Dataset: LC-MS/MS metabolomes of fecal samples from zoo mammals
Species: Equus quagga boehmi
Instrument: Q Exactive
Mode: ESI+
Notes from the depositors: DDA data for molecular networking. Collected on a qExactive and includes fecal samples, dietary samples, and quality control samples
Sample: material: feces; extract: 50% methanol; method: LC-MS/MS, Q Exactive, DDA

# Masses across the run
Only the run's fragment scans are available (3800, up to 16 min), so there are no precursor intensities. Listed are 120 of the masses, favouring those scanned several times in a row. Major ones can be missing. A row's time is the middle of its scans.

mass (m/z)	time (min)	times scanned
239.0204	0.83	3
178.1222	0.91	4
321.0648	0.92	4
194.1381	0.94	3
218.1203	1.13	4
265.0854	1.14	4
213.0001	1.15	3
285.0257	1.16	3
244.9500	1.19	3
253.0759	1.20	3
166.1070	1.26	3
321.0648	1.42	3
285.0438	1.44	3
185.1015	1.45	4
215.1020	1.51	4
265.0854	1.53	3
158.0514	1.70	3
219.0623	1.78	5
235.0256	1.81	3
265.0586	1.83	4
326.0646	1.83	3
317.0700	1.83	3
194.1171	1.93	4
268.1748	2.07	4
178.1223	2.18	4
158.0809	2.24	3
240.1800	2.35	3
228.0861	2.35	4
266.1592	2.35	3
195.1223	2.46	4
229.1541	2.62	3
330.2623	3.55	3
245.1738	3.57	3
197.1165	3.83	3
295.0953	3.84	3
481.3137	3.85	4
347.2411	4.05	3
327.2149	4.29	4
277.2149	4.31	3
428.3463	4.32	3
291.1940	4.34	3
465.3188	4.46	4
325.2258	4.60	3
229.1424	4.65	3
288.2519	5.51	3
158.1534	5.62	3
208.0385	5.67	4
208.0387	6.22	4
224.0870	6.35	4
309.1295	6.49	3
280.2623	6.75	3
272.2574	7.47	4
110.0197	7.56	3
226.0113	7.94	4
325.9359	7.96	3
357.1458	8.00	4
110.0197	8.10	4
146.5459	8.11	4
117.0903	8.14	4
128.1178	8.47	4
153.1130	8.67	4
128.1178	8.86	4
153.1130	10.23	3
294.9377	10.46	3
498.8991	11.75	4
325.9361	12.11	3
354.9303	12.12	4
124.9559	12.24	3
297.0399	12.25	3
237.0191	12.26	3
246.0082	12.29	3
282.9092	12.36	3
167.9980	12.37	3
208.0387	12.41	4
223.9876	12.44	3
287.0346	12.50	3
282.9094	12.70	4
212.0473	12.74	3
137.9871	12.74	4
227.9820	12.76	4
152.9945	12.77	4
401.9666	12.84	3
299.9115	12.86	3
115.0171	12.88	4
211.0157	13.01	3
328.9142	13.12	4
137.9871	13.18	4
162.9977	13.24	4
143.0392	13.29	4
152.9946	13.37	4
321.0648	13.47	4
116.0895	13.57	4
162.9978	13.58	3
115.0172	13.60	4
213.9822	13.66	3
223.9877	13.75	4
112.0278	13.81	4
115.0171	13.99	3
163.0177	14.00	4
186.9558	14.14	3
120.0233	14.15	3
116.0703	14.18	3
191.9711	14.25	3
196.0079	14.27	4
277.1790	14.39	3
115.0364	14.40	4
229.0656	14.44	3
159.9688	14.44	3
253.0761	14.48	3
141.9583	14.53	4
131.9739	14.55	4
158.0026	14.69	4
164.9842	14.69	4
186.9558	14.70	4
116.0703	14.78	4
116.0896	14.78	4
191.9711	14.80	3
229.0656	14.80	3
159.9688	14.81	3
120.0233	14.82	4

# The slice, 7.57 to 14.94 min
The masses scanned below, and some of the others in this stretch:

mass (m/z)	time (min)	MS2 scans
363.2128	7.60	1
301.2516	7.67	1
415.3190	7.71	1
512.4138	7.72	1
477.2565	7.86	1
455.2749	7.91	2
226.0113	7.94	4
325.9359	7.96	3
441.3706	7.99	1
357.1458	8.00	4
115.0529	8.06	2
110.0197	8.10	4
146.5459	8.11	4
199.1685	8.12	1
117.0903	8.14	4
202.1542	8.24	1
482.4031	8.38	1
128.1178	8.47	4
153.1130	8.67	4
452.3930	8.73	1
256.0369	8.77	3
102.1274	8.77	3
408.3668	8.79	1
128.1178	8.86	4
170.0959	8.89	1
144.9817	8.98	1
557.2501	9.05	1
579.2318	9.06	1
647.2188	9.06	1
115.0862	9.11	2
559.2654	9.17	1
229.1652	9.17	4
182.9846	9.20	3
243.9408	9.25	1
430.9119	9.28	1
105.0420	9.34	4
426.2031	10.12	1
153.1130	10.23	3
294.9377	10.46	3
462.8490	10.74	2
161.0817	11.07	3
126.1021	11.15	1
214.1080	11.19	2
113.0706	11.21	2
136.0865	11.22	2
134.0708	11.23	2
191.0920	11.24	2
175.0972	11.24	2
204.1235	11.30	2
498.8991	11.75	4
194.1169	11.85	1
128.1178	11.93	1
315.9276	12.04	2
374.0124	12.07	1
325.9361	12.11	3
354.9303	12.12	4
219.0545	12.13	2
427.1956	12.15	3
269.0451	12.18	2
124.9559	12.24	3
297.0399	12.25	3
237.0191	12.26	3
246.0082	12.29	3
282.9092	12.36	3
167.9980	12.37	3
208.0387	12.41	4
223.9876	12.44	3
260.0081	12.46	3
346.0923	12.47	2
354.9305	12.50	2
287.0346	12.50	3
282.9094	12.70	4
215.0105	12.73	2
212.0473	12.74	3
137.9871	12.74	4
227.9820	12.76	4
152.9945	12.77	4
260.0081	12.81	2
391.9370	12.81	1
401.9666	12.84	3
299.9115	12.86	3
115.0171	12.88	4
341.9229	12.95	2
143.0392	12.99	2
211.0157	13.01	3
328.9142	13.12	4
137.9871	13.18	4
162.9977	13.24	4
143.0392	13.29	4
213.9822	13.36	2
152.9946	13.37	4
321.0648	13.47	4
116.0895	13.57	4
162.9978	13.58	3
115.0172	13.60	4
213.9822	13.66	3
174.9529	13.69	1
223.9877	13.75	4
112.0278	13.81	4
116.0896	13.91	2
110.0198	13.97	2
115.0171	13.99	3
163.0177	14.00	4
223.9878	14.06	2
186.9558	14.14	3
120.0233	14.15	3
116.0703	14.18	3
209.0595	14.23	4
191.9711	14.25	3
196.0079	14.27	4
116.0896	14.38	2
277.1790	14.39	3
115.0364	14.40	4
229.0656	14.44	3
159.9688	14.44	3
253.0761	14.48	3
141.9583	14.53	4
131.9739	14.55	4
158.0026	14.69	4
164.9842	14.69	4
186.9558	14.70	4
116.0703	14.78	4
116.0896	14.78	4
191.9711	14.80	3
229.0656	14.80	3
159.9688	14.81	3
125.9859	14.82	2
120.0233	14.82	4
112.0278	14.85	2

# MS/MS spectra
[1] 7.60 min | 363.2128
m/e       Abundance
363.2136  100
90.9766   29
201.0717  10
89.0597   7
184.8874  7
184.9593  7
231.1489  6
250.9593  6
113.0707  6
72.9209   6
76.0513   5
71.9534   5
Best ion formula, uncertain: C19H32NaO5+. Another ion of the same compound would help confirm this.

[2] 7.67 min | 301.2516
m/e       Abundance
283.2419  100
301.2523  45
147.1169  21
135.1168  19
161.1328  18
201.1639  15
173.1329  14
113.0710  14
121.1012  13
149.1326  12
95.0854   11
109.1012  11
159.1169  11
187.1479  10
Ion formula C21H33O+; adduct and structure open. Confidence 1.00. Class: Steroids and steroid derivatives.
Annotated peaks:
  m/z 95.0854 C7H11+
  m/z 109.1012 C8H13+
  m/z 121.1012 C9H13+
  m/z 135.1168 C10H15+
  m/z 147.1169 C11H15+
  m/z 149.1326 C11H17+
  m/z 159.1169 C12H15+
  m/z 161.1328 C12H17+
  m/z 173.1329 C13H17+
  m/z 187.1479 C14H19+
  m/z 201.1639 C15H21+
  m/z 283.2419 C21H31+ (H2O lost)
  m/z 301.2523 C21H33O+ (precursor)

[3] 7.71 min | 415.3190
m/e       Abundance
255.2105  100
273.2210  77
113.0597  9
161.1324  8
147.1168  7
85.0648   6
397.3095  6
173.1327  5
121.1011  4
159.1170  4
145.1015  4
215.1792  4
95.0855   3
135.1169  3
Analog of Tigogenin (CC1CCC2(OC1)OC1CC3C4CCC5CC(O)CCC5(C)C4CCC3(C)C1C2C); mass difference -2.0157, -H2. Ion C27H43O3+, neutral C27H42O3. The formula is firmer than the structure.
Annotated peaks:
  m/z 95.0855 C7H11+
  m/z 121.1011 C9H13+
  m/z 135.1169 C10H15+
  m/z 145.1015 C11H13+
  m/z 147.1168 C11H15+
  m/z 159.1170 C12H15+
  m/z 161.1324 C12H17+
  m/z 173.1327 C13H17+
  m/z 255.2105 C19H27+
  m/z 273.2210 C19H29O+

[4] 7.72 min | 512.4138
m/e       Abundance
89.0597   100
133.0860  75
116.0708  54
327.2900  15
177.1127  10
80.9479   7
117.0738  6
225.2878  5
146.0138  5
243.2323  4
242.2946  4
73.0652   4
Ion formula C26H58NO8+; adduct and structure open. Confidence 0.99. Class: Organooxygen compounds.
Annotated peaks:
  m/z 73.0652 C4H9O+
  m/z 89.0597 C4H9O2+
  m/z 133.0860 C6H13O3+
  m/z 177.1127 C8H17O4+
  m/z 243.2323 C15H31O2+

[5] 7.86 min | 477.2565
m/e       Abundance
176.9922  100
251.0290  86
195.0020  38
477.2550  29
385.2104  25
A weak lead: LPG O-15:1, C21H43O8P, [M+Na]+. Confidence 0.60.
Annotated peaks:
  m/z 176.9922 C3H7NaO5P+
  m/z 195.0020 C3H9NaO6P+
  m/z 251.0290 C6H13NaO7P+
  m/z 385.2104 C18H35NaO5P+ (C3H8O3 lost)
  m/z 477.2550 C21H43NaO8P+ (precursor)

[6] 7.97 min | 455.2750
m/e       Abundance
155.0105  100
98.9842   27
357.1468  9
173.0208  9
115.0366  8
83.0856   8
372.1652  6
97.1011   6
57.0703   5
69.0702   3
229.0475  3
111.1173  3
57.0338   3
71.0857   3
Elutes with scan 5, and the two masses fit one molecule, C21H43O8P, as [M+Na]+ there and [M+H]+ here. That would make the ion C21H44O8P+.
Annotated peaks:
  m/z 57.0703 C4H9+
  m/z 83.0856 C6H11+
  m/z 97.1011 C7H13+
  m/z 98.9842 H4O4P+
  m/z 155.0105 C3H8O5P+
  m/z 173.0208 C3H10O6P+

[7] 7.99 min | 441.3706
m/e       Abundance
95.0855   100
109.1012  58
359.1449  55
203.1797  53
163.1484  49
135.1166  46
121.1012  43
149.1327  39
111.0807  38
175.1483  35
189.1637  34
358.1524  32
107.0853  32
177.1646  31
Ion formula C30H49O2+; adduct and structure open. Confidence 1.00.
Annotated peaks:
  m/z 95.0855 C7H11+
  m/z 107.0853 C8H11+
  m/z 109.1012 C8H13+
  m/z 111.0807 C7H11O+
  m/z 121.1012 C9H13+
  m/z 135.1166 C10H15+
  m/z 149.1327 C11H17+
  m/z 163.1484 C12H19+
  m/z 175.1483 C13H19+
  m/z 177.1646 C13H21+
  m/z 189.1637 C14H21+
  m/z 203.1797 C15H23+

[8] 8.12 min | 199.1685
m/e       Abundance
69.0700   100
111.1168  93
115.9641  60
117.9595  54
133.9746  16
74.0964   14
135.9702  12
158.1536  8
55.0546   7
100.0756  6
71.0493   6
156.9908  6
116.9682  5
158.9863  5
Ion formula C12H23O2+; adduct and structure open. Confidence 0.95.
Annotated peaks:
  m/z 55.0546 C4H7+
  m/z 69.0700 C5H9+
  m/z 71.0493 C4H7O+
  m/z 111.1168 C8H15+ (C4H8O2 lost)

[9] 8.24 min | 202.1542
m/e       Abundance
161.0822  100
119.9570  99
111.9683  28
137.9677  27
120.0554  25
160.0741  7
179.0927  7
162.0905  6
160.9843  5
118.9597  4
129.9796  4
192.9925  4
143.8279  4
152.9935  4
No confident formula. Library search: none.

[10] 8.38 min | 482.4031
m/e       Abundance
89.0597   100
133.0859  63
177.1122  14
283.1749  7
Likely formula C25H52O7 ([M+NH4]+, ion C25H56NO7+). Confidence 0.92. Class: Organooxygen compounds.
Possible structures for C25H52O7 [M+NH4]+ (probability):
  CCCCCCCCCCCCCOCCOCCOCCOCCOCCOCCO, p=28%
  CCCCCCCCCCCC(C)OCCOCCOCCOCCOCCOCCO (in silico), p=6%
  none of these, p=66%
Annotated peaks:
  m/z 283.1749 C12H27O7+

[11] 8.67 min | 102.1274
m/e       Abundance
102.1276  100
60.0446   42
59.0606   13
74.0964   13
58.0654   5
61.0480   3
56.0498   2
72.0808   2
Ion formula C6H16N+; adduct and structure open.

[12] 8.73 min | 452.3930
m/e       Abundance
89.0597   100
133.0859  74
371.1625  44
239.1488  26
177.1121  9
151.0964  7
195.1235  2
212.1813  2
Tentatively CCCCCCCCCCCCCCOCCOCCOCCOCCOCCO or a related isomer (C24H50O6, [M+NH4]+). Confidence 0.67.
Annotated peaks:
  m/z 151.0964 C6H15O4+
  m/z 239.1488 C10H23O6+

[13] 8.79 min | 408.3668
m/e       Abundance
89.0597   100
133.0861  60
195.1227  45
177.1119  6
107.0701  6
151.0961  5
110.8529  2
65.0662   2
Tentatively 2-[2-[2-(2-tetradecoxyethoxy)ethoxy]ethoxy]ethanol, CCCCCCCCCCCCCCOCCOCCOCCOCCO or a related isomer (C22H46O5, [M+NH4]+). Confidence 0.65. Class: Organooxygen compounds.
Annotated peaks:
  m/z 107.0701 C4H11O3+
  m/z 151.0961 C6H15O4+
  m/z 195.1227 C8H19O5+

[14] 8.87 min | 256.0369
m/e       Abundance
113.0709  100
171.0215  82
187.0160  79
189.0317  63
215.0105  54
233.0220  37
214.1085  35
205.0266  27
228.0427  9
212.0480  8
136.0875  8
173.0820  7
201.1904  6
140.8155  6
By mass alone: 113.0709 C5H9N2O+. No confident formula. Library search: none.

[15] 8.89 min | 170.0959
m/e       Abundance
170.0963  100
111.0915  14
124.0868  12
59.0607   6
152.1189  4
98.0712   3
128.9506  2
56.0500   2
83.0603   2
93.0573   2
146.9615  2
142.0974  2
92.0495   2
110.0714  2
Ion formula C12H12N+; adduct and structure open. This scan alone may not settle the call.

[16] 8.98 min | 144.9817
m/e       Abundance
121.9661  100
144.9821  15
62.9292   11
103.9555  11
Likely inorganic or metal-containing ion. Confidence 0.80.

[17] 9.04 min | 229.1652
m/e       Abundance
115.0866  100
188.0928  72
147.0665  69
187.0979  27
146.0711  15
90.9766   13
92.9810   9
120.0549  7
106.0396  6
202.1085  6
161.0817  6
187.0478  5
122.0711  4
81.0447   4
Ion formula C10H21N4O2+; adduct and structure open. This scan alone may not settle the call. Much of the strong signal is not assigned to this ion.

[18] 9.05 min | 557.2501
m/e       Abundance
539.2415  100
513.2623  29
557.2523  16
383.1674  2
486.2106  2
Precursor loses H2O to 539.2415, CO2 to 513.2623. Ranked ion formulas (unconfirmed): C26H41N2O9S+, score 0.52. Top candidate: [M+H]+ of C26H40N2O9S. If C26H41N2O9S+: fragment formulas: 539.2415 C26H39N2O8S+, 513.2623 C25H41N2O7S+. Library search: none.

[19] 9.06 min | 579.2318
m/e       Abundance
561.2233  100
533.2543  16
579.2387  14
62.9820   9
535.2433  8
Precursor loses H2O to 561.2233. Ranked ion formulas (unconfirmed): C31H35N2O9+, score 0.58. Top candidate: [M+H]+ of C31H34N2O9. If C31H35N2O9+: peaks explained: 561.2233 C31H33N2O8+, 535.2433 C30H35N2O7+. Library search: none.

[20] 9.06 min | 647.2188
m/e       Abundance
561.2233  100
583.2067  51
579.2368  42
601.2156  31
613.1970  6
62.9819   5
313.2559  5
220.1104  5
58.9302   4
Precursor loses CH2O2 to 601.2156, CH2O2 + H2O to 583.2067. No confident formula. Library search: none.

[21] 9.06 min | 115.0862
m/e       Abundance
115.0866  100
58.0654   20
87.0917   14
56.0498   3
Tentatively 1,3-Dimethyl-2-imidazolidinone, CN1CCN(C)C1=O (C5H10N2O, [M+H]+). Confidence 0.68.
Possible structures for C5H10N2O [M+H]+ (probability):
  1,3-Dimethyl-2-imidazolidinone, CN1CCN(C)C1=O, p=68%
  1-methylpiperazin-2-one, CN1CCNCC1=O, p=7%
  none of these, p=25%
Annotated peaks:
  m/z 56.0498 C3H6N+ (C2H5NO lost)
  m/z 58.0654 C3H8N+ (C2H3NO lost)
  m/z 87.0917 C4H11N2+ (CO lost)
  m/z 115.0866 C5H11N2O+ (precursor)

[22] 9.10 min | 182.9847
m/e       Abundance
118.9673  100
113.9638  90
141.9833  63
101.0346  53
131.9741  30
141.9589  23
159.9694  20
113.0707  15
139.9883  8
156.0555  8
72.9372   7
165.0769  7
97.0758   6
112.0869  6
Likely inorganic or metal-containing ion. Confidence 0.80.

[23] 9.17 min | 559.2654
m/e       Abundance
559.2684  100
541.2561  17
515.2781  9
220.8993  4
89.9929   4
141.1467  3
Precursor loses H2O to 541.2561, CO2 to 515.2781. No confident formula. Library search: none.

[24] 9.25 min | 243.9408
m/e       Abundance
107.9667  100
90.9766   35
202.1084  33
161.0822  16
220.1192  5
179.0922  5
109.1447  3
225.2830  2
Probably not a sample metabolite as such: salt cluster ion, C2H2NO7Na4+. Confidence 0.96.

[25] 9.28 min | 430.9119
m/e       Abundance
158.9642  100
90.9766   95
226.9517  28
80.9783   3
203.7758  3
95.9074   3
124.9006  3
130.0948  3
Likely salt cluster ion. Confidence 0.84.

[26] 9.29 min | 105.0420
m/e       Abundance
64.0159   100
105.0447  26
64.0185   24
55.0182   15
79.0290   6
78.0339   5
Best ion formula, uncertain: C4H6N2Na+. This scan alone may not settle the call. Confidence 0.87.
Annotated peaks:
  m/z 64.0159 C2H3NNa+ (C2H3N lost)
  m/z 64.0185 C4H2N+

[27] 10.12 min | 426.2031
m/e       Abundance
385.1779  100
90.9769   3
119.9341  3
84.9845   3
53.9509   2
Best ion formula, uncertain: C22H33ClNO5+. Confidence 0.51.
Annotated peaks:
  m/z 385.1779 C20H30ClO5+ (C2H3N lost)

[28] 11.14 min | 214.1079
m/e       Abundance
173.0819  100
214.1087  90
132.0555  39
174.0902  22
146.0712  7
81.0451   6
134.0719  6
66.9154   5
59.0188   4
Ion formula C11H12N5+; adduct and structure open. Confidence 1.00.
Annotated peaks:
  m/z 81.0451 C4H5N2+
  m/z 132.0555 C7H6N3+ (C4H6N2 lost)
  m/z 134.0719 C7H8N3+ (C4H4N2 lost)
  m/z 146.0712 C8H8N3+ (C3H4N2 lost)
  m/z 173.0819 C9H9N4+ (C2H3N lost)
  m/z 174.0902 C9H10N4+•
  m/z 214.1087 C11H12N5+ (precursor)

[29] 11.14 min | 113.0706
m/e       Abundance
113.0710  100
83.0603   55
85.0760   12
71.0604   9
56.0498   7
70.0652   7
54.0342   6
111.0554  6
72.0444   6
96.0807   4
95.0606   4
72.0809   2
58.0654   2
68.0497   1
Ion formula C5H9N2O+; adduct and structure open. Confidence 1.00.
Annotated peaks:
  m/z 54.0342 C3H4N+ (C2H5NO lost)
  m/z 56.0498 C3H6N+ (C2H3NO lost)
  m/z 70.0652 C4H8N+ (HNCO lost)
  m/z 71.0604 C3H7N2+ (C2H2O lost)
  m/z 72.0444 C3H6NO+ (C2H3N lost)
  m/z 83.0603 C4H7N2+ (CH2O lost)
  m/z 85.0760 C4H9N2+ (CO lost)
  m/z 95.0606 C5H7N2+ (H2O lost)
  m/z 113.0710 C5H9N2O+ (precursor)

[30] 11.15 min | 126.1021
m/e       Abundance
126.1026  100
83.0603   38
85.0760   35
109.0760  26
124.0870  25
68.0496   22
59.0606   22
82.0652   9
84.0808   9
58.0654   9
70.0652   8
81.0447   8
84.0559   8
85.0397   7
Ion formula C6H12N3+; adduct and structure open. Confidence 1.00.
Annotated peaks:
  m/z 58.0654 C3H8N+ (C3H4N2 lost)
  m/z 59.0606 C2H7N2+ (C4H5N lost)
  m/z 68.0496 C4H6N+ (C2H6N2 lost)
  m/z 70.0652 C4H8N+ (C2H4N2 lost)
  m/z 81.0447 C4H5N2+ (C2H7N lost)
  m/z 82.0652 C5H8N+ (CH4N2 lost)
  m/z 83.0603 C4H7N2+ (C2H5N lost)
  m/z 84.0559 C3H6N3+ (C3H6 lost)
  m/z 84.0808 C5H10N+ (CH2N2 lost)
  m/z 85.0760 C4H9N2+ (C2H3N lost)
  m/z 109.0760 C6H9N2+ (NH3 lost)
  m/z 126.1026 C6H12N3+ (precursor)

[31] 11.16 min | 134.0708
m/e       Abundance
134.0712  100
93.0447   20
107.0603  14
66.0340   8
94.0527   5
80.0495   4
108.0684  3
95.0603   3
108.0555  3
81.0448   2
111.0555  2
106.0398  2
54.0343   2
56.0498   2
Level 3: related to the [M+H-H2O]+ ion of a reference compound, CCc1noc(C2CN=CNC2)n1, with -CH3N (-29.0265 Da). That gives C7H8N3+. Treat the relationship as a lead only.
Annotated peaks:
  m/z 54.0343 C3H4N+ (C4H4N2 lost)
  m/z 66.0340 C4H4N+ (C3H4N2 lost)
  m/z 81.0448 C4H5N2+ (C3H3N lost)
  m/z 93.0447 C5H5N2+ (C2H3N lost)
  m/z 94.0527 C5H6N2+•
  m/z 95.0603 C5H7N2+ (C2HN lost)
  m/z 107.0603 C6H7N2+ (HCN lost)
  m/z 134.0712 C7H8N3+ (precursor)

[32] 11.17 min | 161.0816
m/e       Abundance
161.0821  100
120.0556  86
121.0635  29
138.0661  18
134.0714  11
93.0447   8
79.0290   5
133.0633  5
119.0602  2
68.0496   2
Ion formula C8H9N4+; adduct and structure open. Confidence 1.00.
Annotated peaks:
  m/z 79.0290 C4H3N2+ (C4H6N2 lost)
  m/z 93.0447 C5H5N2+ (C3H4N2 lost)
  m/z 120.0556 C6H6N3+ (C2H3N lost)
  m/z 121.0635 C6H7N3+•
  m/z 134.0714 C7H8N3+ (HCN lost)
  m/z 161.0821 C8H9N4+ (precursor)

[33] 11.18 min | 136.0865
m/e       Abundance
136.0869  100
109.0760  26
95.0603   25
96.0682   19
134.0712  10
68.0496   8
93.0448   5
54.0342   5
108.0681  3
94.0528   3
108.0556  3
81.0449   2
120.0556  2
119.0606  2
Ion formula C7H10N3+; adduct and structure open. Confidence 1.00.
Annotated peaks:
  m/z 54.0342 C3H4N+ (C4H6N2 lost)
  m/z 68.0496 C4H6N+ (C3H4N2 lost)
  m/z 81.0449 C4H5N2+ (C3H5N lost)
  m/z 93.0448 C5H5N2+ (C2H5N lost)
  m/z 94.0528 C5H6N2+•
  m/z 95.0603 C5H7N2+ (C2H3N lost)
  m/z 108.0556 C5H6N3+ (C2H4 lost)
  m/z 108.0681 C6H8N2+•
  m/z 109.0760 C6H9N2+ (HCN lost)
  m/z 119.0606 C7H7N2+ (NH3 lost)
  m/z 120.0556 C6H6N3+ (CH4 lost)
  m/z 136.0869 C7H10N3+ (precursor)

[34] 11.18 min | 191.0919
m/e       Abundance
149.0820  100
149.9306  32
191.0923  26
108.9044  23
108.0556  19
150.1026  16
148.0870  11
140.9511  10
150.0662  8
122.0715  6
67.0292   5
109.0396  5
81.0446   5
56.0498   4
Ion formula C9H11N4O+; adduct and structure open. Confidence 0.99.
Annotated peaks:
  m/z 56.0498 C3H6N+
  m/z 67.0292 C3H3N2+
  m/z 81.0446 C4H5N2+
  m/z 108.0556 C5H6N3+ (C4H5NO lost)
  m/z 109.0396 C5H5N2O+ (C4H6N2 lost)
  m/z 122.0715 C6H8N3+ (C3H3NO lost)
  m/z 148.0870 C8H10N3+ (HNCO lost)
  m/z 149.0820 C7H9N4+ (C2H2O lost)
  m/z 150.0662 C7H8N3O+ (C2H3N lost)
  m/z 191.0923 C9H11N4O+ (precursor)

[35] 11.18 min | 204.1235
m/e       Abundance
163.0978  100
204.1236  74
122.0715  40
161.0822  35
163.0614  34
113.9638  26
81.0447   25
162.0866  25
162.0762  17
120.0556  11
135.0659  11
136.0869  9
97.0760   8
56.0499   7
Ion formula C10H14N5+; adduct and structure open. Confidence 0.98.
Annotated peaks:
  m/z 56.0499 C3H6N+
  m/z 81.0447 C4H5N2+
  m/z 97.0760 C5H9N2+
  m/z 120.0556 C6H6N3+ (C4H8N2 lost)
  m/z 122.0715 C6H8N3+ (C4H6N2 lost)
  m/z 135.0659 C6H7N4+ (C4H7N lost)
  m/z 136.0869 C7H10N3+ (C3H4N2 lost)
  m/z 161.0822 C8H9N4+ (C2H5N lost)
  m/z 163.0978 C8H11N4+ (C2H3N lost)
  m/z 204.1236 C10H14N5+ (precursor)

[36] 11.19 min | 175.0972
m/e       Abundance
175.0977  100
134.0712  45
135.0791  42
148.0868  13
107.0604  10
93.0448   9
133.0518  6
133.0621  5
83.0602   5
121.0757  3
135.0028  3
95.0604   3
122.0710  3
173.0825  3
Ion formula C9H11N4+; adduct and structure open. Confidence 1.00.
Annotated peaks:
  m/z 83.0602 C4H7N2+ (C5H4N2 lost)
  m/z 93.0448 C5H5N2+ (C4H6N2 lost)
  m/z 95.0604 C5H7N2+ (C4H4N2 lost)
  m/z 107.0604 C6H7N2+ (C3H4N2 lost)
  m/z 121.0757 C7H9N2+ (C2H2N2 lost)
  m/z 122.0710 C6H8N3+ (C3H3N lost)
  m/z 133.0518 C6H5N4+ (C3H6 lost)
  m/z 134.0712 C7H8N3+ (C2H3N lost)
  m/z 135.0791 C7H9N3+•
  m/z 148.0868 C8H10N3+ (HCN lost)
  m/z 175.0977 C9H11N4+ (precursor)

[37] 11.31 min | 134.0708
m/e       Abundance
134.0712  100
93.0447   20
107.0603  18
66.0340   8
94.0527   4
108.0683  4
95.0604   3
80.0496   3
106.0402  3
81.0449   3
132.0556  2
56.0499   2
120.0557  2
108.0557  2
Ion formula C7H8N3+; adduct and structure open. Confidence 1.00.
Annotated peaks:
  m/z 56.0499 C3H6N+ (C4H2N2 lost)
  m/z 66.0340 C4H4N+ (C3H4N2 lost)
  m/z 80.0496 C5H6N+ (C2H2N2 lost)
  m/z 81.0449 C4H5N2+ (C3H3N lost)
  m/z 93.0447 C5H5N2+ (C2H3N lost)
  m/z 94.0527 C5H6N2+•
  m/z 95.0604 C5H7N2+ (C2HN lost)
  m/z 106.0402 C5H4N3+ (C2H4 lost)
  m/z 107.0603 C6H7N2+ (HCN lost)
  m/z 108.0557 C5H6N3+ (C2H2 lost)
  m/z 108.0683 C6H8N2+•
  m/z 120.0557 C6H6N3+ (CH2 lost)
  m/z 134.0712 C7H8N3+ (precursor)

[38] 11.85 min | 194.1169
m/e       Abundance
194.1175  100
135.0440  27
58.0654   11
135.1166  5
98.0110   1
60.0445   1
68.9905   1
Ion formula C11H16NO2+; adduct and structure open. Confidence 1.00.
Annotated peaks:
  m/z 58.0654 C3H8N+
  m/z 135.0440 C8H7O2+ (C3H9N lost)
  m/z 135.1166 C10H15+ (CHNO2 lost)
  m/z 194.1175 C11H16NO2+ (precursor)

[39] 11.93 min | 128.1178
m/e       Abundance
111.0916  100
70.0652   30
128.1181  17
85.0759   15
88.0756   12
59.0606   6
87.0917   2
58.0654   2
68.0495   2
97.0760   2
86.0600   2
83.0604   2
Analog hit: 1-Methylhistamine | Cn1cnc(CCN)c1 | [M+H]+ | delta +2.0157 | +H2. Likely C6H13N3, observed as [M+H]+. The formula is firmer than the structure.
Annotated peaks:
  m/z 58.0654 C3H8N+ (C3H6N2 lost)
  m/z 68.0495 C4H6N+ (C2H8N2 lost)
  m/z 70.0652 C4H8N+ (C2H6N2 lost)
  m/z 83.0604 C4H7N2+ (C2H7N lost)
  m/z 97.0760 C5H9N2+ (CH5N lost)
  m/z 111.0916 C6H11N2+ (NH3 lost)
  m/z 128.1181 C6H14N3+ (precursor)

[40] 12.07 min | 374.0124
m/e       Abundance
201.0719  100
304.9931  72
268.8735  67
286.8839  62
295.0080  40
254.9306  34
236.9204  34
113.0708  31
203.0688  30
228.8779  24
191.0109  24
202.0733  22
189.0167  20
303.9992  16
By mass alone: 113.0708 C5H9N2O+. No confident formula. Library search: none.

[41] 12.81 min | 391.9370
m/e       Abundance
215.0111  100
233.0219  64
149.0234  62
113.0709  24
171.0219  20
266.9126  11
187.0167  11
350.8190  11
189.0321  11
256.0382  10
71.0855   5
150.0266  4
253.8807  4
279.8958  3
By mass alone: 113.0709 C5H9N2O+, 71.0855 C5H11+. No confident formula. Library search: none.

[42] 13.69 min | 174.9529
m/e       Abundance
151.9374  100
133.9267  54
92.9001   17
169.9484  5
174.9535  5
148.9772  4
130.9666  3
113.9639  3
Likely inorganic or metal-containing ion. Confidence 0.80.

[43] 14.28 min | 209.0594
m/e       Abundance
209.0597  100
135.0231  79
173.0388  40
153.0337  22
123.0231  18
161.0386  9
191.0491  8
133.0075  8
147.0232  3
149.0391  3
Formula only (level 4): ion C14H9O2+; adduct uncertain.

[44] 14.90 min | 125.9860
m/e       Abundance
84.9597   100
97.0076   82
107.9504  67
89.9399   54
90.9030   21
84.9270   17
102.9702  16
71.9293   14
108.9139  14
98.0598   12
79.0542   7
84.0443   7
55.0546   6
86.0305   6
Likely inorganic or metal-containing ion. This scan alone may not settle the call. Confidence 0.78.

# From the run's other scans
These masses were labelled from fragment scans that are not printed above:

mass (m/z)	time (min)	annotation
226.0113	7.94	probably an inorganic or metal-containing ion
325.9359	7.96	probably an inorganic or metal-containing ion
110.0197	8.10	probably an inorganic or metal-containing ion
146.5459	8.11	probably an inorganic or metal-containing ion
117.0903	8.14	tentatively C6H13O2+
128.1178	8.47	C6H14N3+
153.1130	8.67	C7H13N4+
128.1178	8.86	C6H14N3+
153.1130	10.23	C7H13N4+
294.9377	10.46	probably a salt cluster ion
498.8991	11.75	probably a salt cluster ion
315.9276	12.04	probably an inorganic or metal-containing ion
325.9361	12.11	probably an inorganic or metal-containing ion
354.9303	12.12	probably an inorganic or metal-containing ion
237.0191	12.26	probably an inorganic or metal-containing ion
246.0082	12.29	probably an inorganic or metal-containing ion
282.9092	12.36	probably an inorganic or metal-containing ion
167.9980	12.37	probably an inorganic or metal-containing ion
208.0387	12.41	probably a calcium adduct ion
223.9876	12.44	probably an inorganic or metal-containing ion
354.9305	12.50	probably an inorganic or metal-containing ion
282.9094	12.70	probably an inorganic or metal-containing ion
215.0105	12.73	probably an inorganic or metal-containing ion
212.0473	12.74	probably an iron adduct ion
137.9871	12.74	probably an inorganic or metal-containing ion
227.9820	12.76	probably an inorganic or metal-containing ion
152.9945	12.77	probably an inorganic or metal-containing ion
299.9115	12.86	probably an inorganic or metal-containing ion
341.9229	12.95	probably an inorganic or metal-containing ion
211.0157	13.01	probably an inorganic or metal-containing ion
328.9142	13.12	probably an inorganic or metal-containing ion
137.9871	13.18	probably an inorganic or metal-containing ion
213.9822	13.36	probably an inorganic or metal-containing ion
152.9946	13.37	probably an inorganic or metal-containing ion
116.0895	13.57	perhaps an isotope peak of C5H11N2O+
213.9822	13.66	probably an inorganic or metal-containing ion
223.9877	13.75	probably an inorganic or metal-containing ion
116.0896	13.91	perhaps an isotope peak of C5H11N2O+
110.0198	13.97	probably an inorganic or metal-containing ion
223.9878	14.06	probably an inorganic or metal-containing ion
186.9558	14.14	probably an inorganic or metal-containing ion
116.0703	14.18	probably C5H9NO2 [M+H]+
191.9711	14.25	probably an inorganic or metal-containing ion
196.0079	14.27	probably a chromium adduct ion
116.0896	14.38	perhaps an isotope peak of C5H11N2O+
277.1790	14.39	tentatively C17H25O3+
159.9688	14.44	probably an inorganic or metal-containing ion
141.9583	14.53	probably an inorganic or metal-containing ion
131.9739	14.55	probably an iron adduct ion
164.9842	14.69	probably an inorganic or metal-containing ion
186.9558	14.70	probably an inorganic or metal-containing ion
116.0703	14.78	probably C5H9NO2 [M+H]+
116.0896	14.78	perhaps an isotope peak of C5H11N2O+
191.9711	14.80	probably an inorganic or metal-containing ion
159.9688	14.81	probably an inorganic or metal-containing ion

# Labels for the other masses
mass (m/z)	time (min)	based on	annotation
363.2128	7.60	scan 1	tentatively C19H32NaO5+
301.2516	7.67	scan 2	C21H33O+
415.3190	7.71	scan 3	C27H43O3+
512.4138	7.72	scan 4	C26H58NO8+, in a PEG-type series, so probably a contaminant
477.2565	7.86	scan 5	tentatively LPG O-15:1, C21H43O8P [M+Na]+
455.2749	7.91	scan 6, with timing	probably [M+H]+ of the molecule that gives 477.2565 (tentatively LPG O-15:1)
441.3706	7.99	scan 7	C30H49O2+
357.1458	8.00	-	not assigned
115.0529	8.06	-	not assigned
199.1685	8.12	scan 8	C12H23O2+
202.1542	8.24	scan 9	not assigned
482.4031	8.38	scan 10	probably C25H52O7 [M+NH4]+, in a PEG-type series, so probably a contaminant
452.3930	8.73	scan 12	tentatively CCCCCCCCCCCCCCOCCOCCOCCOCCOCCO or an isomer, C24H50O6 [M+NH4]+, usually a lab contaminant
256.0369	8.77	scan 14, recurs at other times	not assigned (perhaps background, or a peak's tail)
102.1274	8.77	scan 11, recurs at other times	probably C6H16N+ (perhaps background, or a peak's tail)
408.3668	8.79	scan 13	tentatively 2-[2-[2-(2-tetradecoxyethoxy)ethoxy]ethoxy]ethanol or an isomer, C22H46O5 [M+NH4]+, usually a lab contaminant
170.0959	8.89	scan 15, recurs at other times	probably C12H12N+ (perhaps background, or a peak's tail)
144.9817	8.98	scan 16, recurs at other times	probably an inorganic or metal-containing ion (perhaps background, or a peak's tail)
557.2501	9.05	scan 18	not assigned
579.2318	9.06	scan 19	not assigned
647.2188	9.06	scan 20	not assigned
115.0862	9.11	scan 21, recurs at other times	tentatively 1,3-Dimethyl-2-imidazolidinone, C5H10N2O [M+H]+ (perhaps background, or a peak's tail)
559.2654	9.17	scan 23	not assigned
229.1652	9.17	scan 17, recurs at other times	probably C10H21N4O2+ (the spectrum may be mixed) (perhaps background, or a peak's tail)
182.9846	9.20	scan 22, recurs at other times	probably an inorganic or metal-containing ion (perhaps background, or a peak's tail)
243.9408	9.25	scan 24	probably a salt cluster ion
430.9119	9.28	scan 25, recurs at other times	probably a salt cluster ion (perhaps background, or a peak's tail)
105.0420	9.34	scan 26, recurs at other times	tentatively C4H6N2Na+ (perhaps background, or a peak's tail)
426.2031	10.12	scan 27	tentatively C22H33ClNO5+
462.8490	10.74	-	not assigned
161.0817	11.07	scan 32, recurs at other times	C8H9N4+ (perhaps background, or a peak's tail)
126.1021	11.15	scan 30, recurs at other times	C6H12N3+ (perhaps background, or a peak's tail)
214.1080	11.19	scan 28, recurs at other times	C11H12N5+ (perhaps background, or a peak's tail)
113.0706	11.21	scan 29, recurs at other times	C5H9N2O+ (perhaps background, or a peak's tail)
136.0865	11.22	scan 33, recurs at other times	C7H10N3+ (perhaps background, or a peak's tail)
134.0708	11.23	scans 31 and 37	C7H8N3+
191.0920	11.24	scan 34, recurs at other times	C9H11N4O+ (perhaps background, or a peak's tail)
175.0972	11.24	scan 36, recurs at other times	C9H11N4+ (perhaps background, or a peak's tail)
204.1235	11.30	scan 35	C10H14N5+
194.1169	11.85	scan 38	C11H16NO2+
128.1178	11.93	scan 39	probably C6H13N3 [M+H]+
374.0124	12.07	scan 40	not assigned
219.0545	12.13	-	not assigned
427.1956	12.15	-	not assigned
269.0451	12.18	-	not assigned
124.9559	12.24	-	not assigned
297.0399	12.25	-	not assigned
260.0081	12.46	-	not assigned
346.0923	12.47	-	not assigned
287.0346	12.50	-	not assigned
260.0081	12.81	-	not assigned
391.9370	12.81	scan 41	not assigned
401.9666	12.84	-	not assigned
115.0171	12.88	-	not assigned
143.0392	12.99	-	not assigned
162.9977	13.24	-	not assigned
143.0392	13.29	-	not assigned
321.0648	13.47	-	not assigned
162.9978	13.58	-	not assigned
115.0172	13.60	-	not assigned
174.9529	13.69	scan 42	probably an inorganic or metal-containing ion
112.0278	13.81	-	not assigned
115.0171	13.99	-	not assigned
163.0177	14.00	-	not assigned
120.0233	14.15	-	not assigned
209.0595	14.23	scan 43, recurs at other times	C14H9O2+ (perhaps background, or a peak's tail)
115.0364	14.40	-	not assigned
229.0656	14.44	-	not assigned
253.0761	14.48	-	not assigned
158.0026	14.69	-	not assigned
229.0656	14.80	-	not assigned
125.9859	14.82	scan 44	probably an inorganic or metal-containing ion
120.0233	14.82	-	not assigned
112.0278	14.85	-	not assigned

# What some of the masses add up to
- At 7.86 min, 2 masses probably come from one molecule, tentatively LPG O-15:1 (C21H43O8P): 477.2565 [M+Na]+ and 455.2749 [M+H]+.